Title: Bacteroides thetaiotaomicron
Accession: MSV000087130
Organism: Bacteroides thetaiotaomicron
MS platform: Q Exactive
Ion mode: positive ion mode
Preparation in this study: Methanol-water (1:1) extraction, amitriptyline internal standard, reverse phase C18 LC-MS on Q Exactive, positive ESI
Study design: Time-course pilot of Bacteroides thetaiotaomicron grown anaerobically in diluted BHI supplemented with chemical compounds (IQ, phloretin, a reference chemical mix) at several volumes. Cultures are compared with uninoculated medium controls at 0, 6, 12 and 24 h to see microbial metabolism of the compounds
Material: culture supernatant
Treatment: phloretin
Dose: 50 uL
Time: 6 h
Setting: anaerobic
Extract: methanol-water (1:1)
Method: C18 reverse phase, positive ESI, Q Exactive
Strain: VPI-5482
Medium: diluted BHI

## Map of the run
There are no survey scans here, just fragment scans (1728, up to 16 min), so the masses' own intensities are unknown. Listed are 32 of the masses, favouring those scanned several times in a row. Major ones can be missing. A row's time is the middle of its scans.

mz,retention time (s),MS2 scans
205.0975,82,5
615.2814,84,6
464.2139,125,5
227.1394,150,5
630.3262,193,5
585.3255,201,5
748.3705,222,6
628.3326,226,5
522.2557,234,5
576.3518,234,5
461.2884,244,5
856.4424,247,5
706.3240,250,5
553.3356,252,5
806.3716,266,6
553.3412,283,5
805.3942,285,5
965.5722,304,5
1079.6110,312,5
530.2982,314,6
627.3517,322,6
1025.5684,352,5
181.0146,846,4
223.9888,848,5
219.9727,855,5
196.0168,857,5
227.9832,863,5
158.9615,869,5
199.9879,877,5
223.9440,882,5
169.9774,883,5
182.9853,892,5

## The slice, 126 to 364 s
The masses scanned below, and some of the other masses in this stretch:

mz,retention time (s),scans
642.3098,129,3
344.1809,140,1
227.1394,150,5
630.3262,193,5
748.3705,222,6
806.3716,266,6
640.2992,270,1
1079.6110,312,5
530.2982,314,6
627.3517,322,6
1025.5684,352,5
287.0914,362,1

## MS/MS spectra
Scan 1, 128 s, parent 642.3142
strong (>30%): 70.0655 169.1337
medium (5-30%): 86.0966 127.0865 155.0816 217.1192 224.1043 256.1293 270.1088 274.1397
Fragments with one fitting formula: 169.1337 C9H17N2O+, 155.0816 C7H11N2O2+, 127.0865 C6H11N2O+, 86.0966 C5H12N+, 70.0655 C4H8N+. Formula candidates: C32H44N5O9+ 0.09. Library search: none.

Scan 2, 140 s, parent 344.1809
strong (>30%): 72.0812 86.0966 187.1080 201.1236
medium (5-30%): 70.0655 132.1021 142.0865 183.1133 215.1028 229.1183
Best ion formula, uncertain: C15H26N3O6+. (p = 0.69).
Fragment ions: 70.0655 C4H8N+ | 72.0812 C4H10N+ | 86.0966 C5H12N+ | 132.1021 C6H14NO2+ | 142.0865 C7H12NO2+ | 183.1133 C9H15N2O2+ | 187.1080 C8H15N2O3+ | 201.1236 C9H17N2O3+ | 215.1028 C9H15N2O4+ | 229.1183 C10H17N2O4+

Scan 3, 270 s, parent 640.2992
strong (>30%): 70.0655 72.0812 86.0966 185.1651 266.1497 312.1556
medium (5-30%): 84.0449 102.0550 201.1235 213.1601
Likely formula C25H46N5O12P ([M+H]+, ion C25H47N5O12P+). (p = 0.72).
Fragment ions: 70.0655 C4H8N+ | 72.0812 C4H10N+ | 84.0449 C4H6NO+ | 86.0966 C5H12N+ | 102.0550 C4H8NO2+ | 185.1651 C10H21N2O+ | 201.1235 C9H17N2O3+ | 213.1601 C11H21N2O2+ | 266.1497 C13H20N3O3+ | 312.1556 C14H22N3O5+

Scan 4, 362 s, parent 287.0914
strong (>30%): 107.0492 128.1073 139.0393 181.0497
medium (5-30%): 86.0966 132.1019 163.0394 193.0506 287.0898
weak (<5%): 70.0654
Fragments with one fitting formula: 139.0393 C7H7O3+, 132.1019 C6H14NO2+, 128.1073 C7H14NO+, 107.0492 C7H7O+, 86.0966 C5H12N+. No confident formula. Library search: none.

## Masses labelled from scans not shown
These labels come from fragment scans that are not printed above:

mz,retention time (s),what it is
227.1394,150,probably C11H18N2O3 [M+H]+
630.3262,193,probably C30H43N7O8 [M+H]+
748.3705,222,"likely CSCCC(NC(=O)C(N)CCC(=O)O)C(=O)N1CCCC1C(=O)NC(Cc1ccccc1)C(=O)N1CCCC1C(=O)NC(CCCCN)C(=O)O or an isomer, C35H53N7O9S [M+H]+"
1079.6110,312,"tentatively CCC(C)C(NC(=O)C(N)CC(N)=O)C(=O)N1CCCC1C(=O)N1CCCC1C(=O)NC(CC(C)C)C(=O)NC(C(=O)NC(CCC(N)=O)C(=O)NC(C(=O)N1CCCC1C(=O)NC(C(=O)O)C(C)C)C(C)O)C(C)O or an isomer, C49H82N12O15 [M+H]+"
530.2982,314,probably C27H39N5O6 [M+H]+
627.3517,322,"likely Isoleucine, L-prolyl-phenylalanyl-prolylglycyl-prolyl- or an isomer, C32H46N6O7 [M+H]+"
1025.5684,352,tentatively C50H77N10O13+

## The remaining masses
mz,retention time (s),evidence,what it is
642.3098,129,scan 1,unassigned
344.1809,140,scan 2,tentatively C15H26N3O6+
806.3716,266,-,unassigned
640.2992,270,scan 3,probably C25H46N5O12P [M+H]+
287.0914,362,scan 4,unassigned